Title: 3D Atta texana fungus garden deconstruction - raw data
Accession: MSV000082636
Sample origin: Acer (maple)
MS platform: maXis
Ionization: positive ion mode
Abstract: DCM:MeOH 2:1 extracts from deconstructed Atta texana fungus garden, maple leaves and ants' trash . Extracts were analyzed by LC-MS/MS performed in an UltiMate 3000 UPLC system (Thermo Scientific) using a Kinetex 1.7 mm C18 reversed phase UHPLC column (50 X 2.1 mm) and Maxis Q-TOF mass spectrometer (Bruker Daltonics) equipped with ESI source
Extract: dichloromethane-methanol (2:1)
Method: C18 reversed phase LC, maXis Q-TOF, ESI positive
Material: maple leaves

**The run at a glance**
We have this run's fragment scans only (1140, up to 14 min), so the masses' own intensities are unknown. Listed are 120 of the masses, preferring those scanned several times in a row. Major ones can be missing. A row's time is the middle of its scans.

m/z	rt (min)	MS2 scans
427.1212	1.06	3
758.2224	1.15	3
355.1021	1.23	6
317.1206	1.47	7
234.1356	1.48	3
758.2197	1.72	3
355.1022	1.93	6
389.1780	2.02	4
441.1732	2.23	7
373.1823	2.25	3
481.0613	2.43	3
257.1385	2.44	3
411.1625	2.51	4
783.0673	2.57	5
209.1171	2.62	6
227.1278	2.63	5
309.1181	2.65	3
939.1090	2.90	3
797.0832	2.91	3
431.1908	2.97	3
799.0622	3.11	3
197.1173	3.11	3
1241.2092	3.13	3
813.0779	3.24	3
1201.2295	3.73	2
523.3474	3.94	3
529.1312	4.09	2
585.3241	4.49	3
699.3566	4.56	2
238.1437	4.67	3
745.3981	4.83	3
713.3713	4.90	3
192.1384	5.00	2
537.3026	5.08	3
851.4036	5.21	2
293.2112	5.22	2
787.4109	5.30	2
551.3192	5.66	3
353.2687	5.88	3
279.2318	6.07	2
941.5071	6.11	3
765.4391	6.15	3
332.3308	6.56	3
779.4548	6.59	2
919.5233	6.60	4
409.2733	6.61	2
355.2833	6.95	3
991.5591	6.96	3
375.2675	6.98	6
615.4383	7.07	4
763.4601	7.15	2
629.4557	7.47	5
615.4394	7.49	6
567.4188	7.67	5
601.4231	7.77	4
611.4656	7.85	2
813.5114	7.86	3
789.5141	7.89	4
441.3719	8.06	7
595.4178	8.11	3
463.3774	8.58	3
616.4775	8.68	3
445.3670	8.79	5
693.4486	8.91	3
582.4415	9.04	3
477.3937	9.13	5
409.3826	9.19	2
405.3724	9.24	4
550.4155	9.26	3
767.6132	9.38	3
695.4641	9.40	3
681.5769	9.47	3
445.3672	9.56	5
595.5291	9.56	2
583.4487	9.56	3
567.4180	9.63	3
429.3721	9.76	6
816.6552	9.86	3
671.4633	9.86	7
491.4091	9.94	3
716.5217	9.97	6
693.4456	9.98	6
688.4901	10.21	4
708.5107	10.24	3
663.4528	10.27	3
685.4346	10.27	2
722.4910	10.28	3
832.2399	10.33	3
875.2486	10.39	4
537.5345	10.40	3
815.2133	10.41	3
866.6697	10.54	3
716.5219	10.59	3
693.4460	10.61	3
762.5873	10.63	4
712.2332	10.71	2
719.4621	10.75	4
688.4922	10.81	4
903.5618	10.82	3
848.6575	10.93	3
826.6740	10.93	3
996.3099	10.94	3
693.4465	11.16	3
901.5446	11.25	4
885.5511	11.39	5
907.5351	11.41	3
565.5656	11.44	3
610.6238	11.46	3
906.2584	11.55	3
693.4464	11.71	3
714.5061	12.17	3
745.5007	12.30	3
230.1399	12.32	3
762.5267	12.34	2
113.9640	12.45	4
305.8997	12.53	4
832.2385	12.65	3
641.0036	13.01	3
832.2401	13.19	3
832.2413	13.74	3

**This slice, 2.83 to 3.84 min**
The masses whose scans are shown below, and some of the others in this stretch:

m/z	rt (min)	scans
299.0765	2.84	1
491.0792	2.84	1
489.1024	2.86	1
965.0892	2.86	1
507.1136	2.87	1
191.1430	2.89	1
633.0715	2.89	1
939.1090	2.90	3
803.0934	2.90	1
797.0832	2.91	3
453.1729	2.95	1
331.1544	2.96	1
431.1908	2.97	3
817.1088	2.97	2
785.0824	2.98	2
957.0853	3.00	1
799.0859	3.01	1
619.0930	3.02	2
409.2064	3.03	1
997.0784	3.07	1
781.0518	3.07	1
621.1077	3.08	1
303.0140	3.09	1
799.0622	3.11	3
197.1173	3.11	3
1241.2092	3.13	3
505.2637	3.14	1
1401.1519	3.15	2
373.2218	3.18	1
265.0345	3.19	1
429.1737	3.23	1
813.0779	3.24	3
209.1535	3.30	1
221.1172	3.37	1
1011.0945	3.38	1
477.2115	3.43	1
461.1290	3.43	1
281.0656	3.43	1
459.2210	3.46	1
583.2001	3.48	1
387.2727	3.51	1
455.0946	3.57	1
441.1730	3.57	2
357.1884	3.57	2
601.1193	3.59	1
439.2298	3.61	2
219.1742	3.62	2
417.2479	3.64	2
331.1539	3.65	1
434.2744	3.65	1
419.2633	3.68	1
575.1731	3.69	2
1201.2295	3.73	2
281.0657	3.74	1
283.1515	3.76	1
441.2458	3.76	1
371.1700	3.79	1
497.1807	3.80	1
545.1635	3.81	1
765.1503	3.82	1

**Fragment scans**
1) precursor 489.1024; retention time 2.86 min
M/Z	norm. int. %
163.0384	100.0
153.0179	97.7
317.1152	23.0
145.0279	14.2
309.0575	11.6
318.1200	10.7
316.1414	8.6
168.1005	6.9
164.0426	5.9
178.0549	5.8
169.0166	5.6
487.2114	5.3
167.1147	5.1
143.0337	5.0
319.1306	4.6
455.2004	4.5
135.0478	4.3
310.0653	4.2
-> The ion is C23H21O12+. Another ion of the same compound would help confirm this.

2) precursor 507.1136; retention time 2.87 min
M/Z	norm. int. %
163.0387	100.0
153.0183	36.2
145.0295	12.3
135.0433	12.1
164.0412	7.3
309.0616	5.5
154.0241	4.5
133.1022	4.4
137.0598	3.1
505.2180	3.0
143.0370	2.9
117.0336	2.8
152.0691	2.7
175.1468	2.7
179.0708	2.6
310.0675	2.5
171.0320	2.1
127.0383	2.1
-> C23H23O13+; most likely C23H22O13 as [M+H]+. No structure assigned.
Chance of each structure for C23H22O13 [M+H]+: 4-Galloylchlorogenic acid, O=C(C=Cc1ccc(O)c(O)c1)OC1CC(O)(C(=O)O)CC(O)C1OC(=O)c1cc(O)c(O)c(O)c1 (0.14); O=C(C=Cc1ccc(O)c(O)c1)OC1CCC(O)(C(=O)O)C(O)C1OC(=O)c1cc(O)c(O)c(O)c1 (0.04); O=C(C=Cc1ccc(O)c(O)c1)OC1CC(O)(C(=O)O)CC(OC(=O)c2cc(O)c(O)c(O)c2)C1O (in silico) (0.04); O=C(C=Cc1ccc(O)c(O)c1)OC1C(O)CC(O)(C(=O)O)CC1OC(=O)c1cc(O)c(O)c(O)c1 (in silico) (0.04); other (0.74)

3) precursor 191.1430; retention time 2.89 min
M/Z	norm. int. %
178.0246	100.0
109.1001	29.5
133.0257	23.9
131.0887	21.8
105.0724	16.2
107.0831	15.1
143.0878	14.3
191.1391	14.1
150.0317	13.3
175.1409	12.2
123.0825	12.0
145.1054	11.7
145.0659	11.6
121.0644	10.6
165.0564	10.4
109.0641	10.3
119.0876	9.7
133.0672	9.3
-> Best ion formula, uncertain: C13H19O+. Some main peaks are unassigned, so the spectrum may be mixed.

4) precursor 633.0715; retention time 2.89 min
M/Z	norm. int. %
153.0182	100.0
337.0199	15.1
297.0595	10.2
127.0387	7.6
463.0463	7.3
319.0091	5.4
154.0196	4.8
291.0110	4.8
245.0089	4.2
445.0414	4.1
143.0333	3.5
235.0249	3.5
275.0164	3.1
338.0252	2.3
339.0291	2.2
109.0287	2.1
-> The ion is C27H21O18+.

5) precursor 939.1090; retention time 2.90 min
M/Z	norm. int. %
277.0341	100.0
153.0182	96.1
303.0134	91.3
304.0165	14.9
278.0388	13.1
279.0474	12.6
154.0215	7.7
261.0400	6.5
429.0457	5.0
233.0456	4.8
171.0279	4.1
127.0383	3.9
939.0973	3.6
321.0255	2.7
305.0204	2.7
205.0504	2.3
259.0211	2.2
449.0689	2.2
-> C41H31O26+; most likely C41H30O26 as [M+H]+. No structure assigned.
Chance of each structure for C41H30O26 [M+H]+: Tellimagrandin II, O=C(OC1OC2COC(=O)c3cc(O)c(O)c(O)c3-c3c(cc(O)c(O)c3O)C(=O)OC2C(OC(=O)c2cc(O)c(O)c(O)c2)C1OC(=O)c1cc(O)c(O)c(O)c1)c1cc(O)c(O)c(O)c1 (0.24); O=C(OCC1OC(OC(=O)c2cc(O)c(O)c(O)c2)C2OC(=O)c3cc(O)c(O)c(O)c3-c3c(cc(O)c(O)c3O)C(=O)OC2C1OC(=O)c1cc(O)c(O)c(O)c1)c1cc(O)c(O)c(O)c1 (0.03); other (0.73)

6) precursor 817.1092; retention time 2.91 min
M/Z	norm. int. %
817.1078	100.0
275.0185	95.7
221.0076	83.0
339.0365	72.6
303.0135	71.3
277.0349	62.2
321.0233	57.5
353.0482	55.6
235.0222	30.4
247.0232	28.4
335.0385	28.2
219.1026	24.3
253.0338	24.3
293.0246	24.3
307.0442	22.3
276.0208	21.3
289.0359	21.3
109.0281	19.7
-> C35H29O23+; most likely C35H28O23 as [M+H]+. No structure assigned.

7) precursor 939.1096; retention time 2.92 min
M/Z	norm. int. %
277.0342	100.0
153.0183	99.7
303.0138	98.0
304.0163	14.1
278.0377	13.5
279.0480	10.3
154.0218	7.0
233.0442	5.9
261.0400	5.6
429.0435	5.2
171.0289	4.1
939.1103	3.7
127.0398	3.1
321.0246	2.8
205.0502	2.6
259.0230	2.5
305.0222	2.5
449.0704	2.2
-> C41H31O26+; most likely C41H30O26 as [M+H]+. No structure assigned. Class: Tannins.
Chance of each structure for C41H30O26 [M+H]+: Tellimagrandin II, O=C(OC1OC2COC(=O)c3cc(O)c(O)c(O)c3-c3c(cc(O)c(O)c3O)C(=O)OC2C(OC(=O)c2cc(O)c(O)c(O)c2)C1OC(=O)c1cc(O)c(O)c(O)c1)c1cc(O)c(O)c(O)c1 (0.24); O=C(OCC1OC(OC(=O)c2cc(O)c(O)c(O)c2)C2OC(=O)c3cc(O)c(O)c(O)c3-c3c(cc(O)c(O)c3O)C(=O)OC2C1OC(=O)c1cc(O)c(O)c(O)c1)c1cc(O)c(O)c(O)c1 (0.03); other (0.73)

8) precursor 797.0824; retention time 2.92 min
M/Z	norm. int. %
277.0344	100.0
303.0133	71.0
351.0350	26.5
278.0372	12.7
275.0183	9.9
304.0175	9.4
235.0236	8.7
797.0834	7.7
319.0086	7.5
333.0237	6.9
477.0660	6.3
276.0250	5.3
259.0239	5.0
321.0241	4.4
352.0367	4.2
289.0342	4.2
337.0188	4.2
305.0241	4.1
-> The ion is C35H25O22+.

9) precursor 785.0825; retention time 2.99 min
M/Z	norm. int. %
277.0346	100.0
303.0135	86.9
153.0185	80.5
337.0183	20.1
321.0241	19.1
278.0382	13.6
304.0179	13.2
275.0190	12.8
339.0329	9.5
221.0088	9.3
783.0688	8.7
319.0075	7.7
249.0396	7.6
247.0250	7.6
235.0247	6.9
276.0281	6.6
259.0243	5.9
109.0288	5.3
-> C34H25O22+; most likely C34H24O22 as [M+H]+. No structure assigned.

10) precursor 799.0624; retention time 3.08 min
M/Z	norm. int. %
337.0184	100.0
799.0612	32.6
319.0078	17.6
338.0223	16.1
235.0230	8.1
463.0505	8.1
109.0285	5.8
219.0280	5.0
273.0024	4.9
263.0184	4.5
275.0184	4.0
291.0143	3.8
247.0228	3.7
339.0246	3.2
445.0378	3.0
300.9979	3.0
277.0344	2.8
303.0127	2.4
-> C34H23O23+; most likely C34H22O23 as [M+H]+. No structure assigned. Class: Tannins.

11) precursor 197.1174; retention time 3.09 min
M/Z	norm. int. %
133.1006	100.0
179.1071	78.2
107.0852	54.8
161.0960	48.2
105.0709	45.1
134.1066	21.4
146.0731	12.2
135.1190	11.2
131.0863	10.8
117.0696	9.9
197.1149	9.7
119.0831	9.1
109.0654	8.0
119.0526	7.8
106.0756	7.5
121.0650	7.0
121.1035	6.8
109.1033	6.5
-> Losses from the precursor: H2O to 179.1071, 2 H2O to 161.0960, CH2O2 + H2O to 133.1006. [M+H]+ of C11H16O3, probably Loliolide, CC1(C)CC(O)CC2(C)OC(=O)C=C12.
Chance of each structure for C11H16O3 [M+H]+: Loliolide, CC1(C)CC(O)CC2(C)OC(=O)C=C12 (0.80); other (0.20)

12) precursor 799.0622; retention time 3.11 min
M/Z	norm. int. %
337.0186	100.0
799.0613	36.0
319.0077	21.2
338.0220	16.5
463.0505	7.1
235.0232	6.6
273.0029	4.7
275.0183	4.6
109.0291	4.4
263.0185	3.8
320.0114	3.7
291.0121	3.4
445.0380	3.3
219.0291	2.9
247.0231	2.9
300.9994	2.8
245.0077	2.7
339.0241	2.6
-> C34H23O23+; most likely C34H22O23 as [M+H]+. No structure assigned.

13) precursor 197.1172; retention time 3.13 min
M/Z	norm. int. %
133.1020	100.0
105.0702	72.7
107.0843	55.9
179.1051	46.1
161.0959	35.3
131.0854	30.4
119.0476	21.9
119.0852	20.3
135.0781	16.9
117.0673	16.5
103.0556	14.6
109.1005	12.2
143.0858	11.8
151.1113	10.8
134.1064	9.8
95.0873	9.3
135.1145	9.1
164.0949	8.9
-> Losses from the precursor: 2 H2O to 161.0959, CH2O2 to 151.1113, 3 H2O to 143.0858, CH2O2 + H2O to 133.1020. [M+H]+ of C11H16O3, probably Loliolide, CC1(C)CC(O)CC2(C)OC(=O)C=C12.
Chance of each structure for C11H16O3 [M+H]+: Loliolide, CC1(C)CC(O)CC2(C)OC(=O)C=C12 (0.83); other (0.17)

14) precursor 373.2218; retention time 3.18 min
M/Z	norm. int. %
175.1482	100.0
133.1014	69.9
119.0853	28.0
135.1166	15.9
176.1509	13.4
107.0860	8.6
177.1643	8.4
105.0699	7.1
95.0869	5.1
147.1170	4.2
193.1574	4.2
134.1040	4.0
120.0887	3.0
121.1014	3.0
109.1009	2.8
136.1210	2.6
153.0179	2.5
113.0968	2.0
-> C19H33O7+; most likely C19H32O7 as [M+H]+. No structure assigned.

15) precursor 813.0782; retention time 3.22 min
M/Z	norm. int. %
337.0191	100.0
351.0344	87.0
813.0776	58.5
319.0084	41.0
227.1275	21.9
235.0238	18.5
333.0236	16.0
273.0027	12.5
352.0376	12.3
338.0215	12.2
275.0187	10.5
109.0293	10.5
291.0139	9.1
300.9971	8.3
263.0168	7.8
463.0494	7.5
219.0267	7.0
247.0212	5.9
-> Best ion formula, uncertain: C35H25O23+.

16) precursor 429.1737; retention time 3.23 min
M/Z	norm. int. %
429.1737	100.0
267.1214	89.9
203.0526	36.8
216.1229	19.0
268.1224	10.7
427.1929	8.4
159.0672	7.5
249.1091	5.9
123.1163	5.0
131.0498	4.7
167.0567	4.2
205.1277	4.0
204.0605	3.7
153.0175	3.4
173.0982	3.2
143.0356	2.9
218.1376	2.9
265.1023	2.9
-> C18H30NaO10+; most likely C18H30O10 as [M+Na]+. No structure assigned.

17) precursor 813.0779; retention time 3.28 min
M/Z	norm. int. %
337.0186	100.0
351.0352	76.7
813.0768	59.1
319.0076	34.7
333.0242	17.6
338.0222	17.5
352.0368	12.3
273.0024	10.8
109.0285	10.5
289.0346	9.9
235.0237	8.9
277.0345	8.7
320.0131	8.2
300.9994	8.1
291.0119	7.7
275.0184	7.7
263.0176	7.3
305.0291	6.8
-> Best ion formula, uncertain: C35H25O23+.

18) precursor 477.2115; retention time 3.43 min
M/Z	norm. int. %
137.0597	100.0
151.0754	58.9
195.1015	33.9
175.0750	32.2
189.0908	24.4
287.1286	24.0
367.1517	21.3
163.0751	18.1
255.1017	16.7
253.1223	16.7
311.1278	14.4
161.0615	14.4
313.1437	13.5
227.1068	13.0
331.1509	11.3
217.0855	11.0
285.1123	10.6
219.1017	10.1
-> C25H33O9+; most likely C25H32O9 as [M+H]+. No structure assigned.

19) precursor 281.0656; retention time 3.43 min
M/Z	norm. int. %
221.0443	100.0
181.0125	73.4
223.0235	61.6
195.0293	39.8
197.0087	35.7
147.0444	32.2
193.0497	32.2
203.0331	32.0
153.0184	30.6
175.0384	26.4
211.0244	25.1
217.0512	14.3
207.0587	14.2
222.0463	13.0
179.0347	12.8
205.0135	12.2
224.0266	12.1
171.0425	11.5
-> C13H13O7+; most likely C13H12O7 as [M+H]+. No structure assigned.

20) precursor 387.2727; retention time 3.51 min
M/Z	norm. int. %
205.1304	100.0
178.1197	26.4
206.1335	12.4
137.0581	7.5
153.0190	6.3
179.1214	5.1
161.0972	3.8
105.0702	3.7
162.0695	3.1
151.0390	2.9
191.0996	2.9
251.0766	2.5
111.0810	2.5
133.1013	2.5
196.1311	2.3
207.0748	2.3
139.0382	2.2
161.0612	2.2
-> The ion is C20H36N4NaO2+.

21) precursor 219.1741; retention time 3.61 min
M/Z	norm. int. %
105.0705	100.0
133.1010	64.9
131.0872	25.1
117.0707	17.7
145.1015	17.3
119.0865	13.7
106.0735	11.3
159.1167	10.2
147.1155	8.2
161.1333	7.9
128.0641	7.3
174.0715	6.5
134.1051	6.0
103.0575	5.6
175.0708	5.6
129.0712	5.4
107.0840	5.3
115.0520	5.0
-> The ion is C15H23O+.

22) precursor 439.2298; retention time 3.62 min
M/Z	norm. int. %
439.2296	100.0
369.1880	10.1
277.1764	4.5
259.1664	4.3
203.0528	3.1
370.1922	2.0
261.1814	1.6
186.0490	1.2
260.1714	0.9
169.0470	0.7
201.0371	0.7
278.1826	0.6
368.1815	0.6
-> C21H36NaO8+; most likely C21H36O8 as [M+Na]+. No structure assigned.

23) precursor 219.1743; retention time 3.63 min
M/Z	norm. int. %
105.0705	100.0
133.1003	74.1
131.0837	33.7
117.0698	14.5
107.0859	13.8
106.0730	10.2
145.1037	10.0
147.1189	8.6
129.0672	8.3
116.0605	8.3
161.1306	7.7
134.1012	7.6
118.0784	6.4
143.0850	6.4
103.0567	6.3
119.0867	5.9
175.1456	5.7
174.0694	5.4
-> Best ion formula, uncertain: C15H23O+. Possibly formed in the source.

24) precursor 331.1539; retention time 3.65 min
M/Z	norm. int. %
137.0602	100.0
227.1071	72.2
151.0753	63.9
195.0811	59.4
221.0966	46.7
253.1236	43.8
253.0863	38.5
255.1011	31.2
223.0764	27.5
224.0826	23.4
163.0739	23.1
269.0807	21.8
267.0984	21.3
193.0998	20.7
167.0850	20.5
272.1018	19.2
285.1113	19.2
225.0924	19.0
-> The ion is C19H23O5+.

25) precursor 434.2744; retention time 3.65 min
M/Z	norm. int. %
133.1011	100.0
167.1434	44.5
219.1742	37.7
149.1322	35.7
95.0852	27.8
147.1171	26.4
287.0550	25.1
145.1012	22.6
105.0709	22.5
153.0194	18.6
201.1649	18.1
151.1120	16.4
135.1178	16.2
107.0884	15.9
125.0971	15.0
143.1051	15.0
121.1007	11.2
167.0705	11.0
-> Comes out with scan 22, and the two masses fit one molecule, C21H36O8, as [M+Na]+ there and [M+NH4]+ here. So this ion is probably C21H40NO8+.

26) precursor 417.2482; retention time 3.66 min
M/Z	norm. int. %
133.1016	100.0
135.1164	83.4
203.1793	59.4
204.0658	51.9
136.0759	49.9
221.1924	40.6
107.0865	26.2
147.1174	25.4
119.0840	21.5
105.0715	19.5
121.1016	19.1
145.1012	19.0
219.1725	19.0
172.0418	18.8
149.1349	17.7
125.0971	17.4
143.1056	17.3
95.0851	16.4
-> Elutes with scan 22, and together they fit one molecule, C21H36O8, as [M+Na]+ there and [M+H]+ here. That would make the ion C21H37O8+.

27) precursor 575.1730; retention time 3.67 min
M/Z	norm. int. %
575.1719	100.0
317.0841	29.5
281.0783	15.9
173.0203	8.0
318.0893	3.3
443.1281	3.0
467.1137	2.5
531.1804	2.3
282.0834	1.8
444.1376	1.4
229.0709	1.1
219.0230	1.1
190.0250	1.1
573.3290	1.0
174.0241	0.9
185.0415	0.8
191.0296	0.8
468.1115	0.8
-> C26H32NaO13+; most likely C26H32O13 as [M+Na]+. No structure assigned.

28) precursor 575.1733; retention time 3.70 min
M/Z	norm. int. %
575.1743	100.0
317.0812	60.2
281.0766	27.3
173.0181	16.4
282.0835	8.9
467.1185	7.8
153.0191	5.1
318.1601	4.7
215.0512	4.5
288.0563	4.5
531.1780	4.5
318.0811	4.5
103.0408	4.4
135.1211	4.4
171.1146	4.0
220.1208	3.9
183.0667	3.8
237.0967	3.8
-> The ion is C26H32NaO13+. This scan alone may not settle the call.

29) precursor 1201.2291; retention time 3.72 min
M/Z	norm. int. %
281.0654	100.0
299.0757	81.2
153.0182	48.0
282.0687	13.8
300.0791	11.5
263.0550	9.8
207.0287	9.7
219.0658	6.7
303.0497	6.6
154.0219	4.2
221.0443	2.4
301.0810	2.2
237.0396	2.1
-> The ion is C56H49O30+. Class: Flavonoids.

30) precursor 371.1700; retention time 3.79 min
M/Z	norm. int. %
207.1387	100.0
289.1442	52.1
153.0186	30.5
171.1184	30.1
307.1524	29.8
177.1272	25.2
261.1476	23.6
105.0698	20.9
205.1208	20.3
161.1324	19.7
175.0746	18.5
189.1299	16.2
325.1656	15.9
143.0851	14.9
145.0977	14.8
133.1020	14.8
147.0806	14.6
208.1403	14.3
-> The ion is C18H27O8+.

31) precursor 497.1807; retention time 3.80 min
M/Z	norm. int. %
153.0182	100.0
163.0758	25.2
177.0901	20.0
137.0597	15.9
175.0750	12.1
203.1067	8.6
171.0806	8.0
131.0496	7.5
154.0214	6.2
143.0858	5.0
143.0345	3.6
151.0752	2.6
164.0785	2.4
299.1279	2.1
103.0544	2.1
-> The ion is C27H29O9+.

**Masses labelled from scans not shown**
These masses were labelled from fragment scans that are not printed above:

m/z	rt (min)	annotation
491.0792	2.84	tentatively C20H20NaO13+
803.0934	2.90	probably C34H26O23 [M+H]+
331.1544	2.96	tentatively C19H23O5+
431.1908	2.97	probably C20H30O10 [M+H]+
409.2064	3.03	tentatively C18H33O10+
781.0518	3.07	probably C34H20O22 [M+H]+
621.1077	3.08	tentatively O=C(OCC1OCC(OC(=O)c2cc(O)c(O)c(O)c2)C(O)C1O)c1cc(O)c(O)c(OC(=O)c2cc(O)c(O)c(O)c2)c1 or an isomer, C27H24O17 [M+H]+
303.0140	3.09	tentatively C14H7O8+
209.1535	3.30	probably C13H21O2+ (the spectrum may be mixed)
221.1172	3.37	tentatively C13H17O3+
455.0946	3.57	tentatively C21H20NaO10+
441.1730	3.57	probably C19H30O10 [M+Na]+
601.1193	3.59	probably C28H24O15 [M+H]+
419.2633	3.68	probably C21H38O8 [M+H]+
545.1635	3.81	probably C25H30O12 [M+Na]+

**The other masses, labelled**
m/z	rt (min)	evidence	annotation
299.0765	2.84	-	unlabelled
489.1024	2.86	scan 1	probably C23H21O12+
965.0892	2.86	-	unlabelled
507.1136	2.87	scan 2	probably C23H22O13 [M+H]+
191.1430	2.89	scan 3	tentatively C13H19O+ (the spectrum may be mixed)
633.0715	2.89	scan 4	C27H21O18+
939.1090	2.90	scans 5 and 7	probably C41H30O26 [M+H]+
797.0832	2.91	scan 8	C35H25O22+
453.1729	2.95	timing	probably [M+Na]+ of the molecule that gives 431.1908 (C20H30O10)
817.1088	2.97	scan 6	probably C35H28O23 [M+H]+
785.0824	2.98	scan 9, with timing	probably [M+H-H2O]+ of the molecule that gives 803.0934 (C34H26O23)
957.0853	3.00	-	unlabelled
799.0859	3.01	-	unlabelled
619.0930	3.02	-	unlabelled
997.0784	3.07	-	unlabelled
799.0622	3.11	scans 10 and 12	probably C34H22O23 [M+H]+
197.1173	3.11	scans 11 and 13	likely Loliolide, C11H16O3 [M+H]+
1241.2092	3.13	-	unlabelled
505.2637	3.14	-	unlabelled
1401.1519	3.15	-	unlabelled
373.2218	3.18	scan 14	probably C19H32O7 [M+H]+
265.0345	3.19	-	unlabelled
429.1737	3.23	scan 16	probably C18H30O10 [M+Na]+
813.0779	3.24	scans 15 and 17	tentatively C35H25O23+
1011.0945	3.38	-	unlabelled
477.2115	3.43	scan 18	probably C25H32O9 [M+H]+
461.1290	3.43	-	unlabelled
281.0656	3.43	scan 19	probably C13H12O7 [M+H]+
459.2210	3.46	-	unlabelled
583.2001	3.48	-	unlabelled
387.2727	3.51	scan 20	C20H36N4NaO2+
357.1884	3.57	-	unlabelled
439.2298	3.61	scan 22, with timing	probably [M+Na]+ of the molecule that gives 434.2744 (C21H36O8)
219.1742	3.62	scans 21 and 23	C15H23O+
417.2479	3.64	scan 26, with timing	probably [M+H]+ of the molecule that gives 434.2744 (C21H36O8)
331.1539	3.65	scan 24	C19H23O5+
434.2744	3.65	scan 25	probably C21H36O8 [M+NH4]+
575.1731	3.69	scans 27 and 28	probably C26H32O13 [M+Na]+
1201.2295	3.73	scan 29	C56H49O30+
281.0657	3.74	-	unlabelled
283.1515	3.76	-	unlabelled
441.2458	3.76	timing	probably [M+Na]+ of the molecule that gives 419.2633 (C21H38O8)
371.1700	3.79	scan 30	C18H27O8+
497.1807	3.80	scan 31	C27H29O9+
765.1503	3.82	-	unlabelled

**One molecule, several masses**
- At 2.90 min, 2 masses probably come from one molecule, C34H26O23: 803.0934 [M+H]+ and 785.0824 [M+H-H2O]+.
- At 2.97 min, 2 masses probably come from one molecule, C20H30O10: 431.1908 [M+H]+ and 453.1729 [M+Na]+.
- At 3.65 min, 3 masses probably come from one molecule, C21H36O8: 434.2744 [M+NH4]+, 417.2479 [M+H]+ and 439.2298 [M+Na]+.
- At 3.68 min, 2 masses probably come from one molecule, C21H38O8: 419.2633 [M+H]+ and 441.2458 [M+Na]+.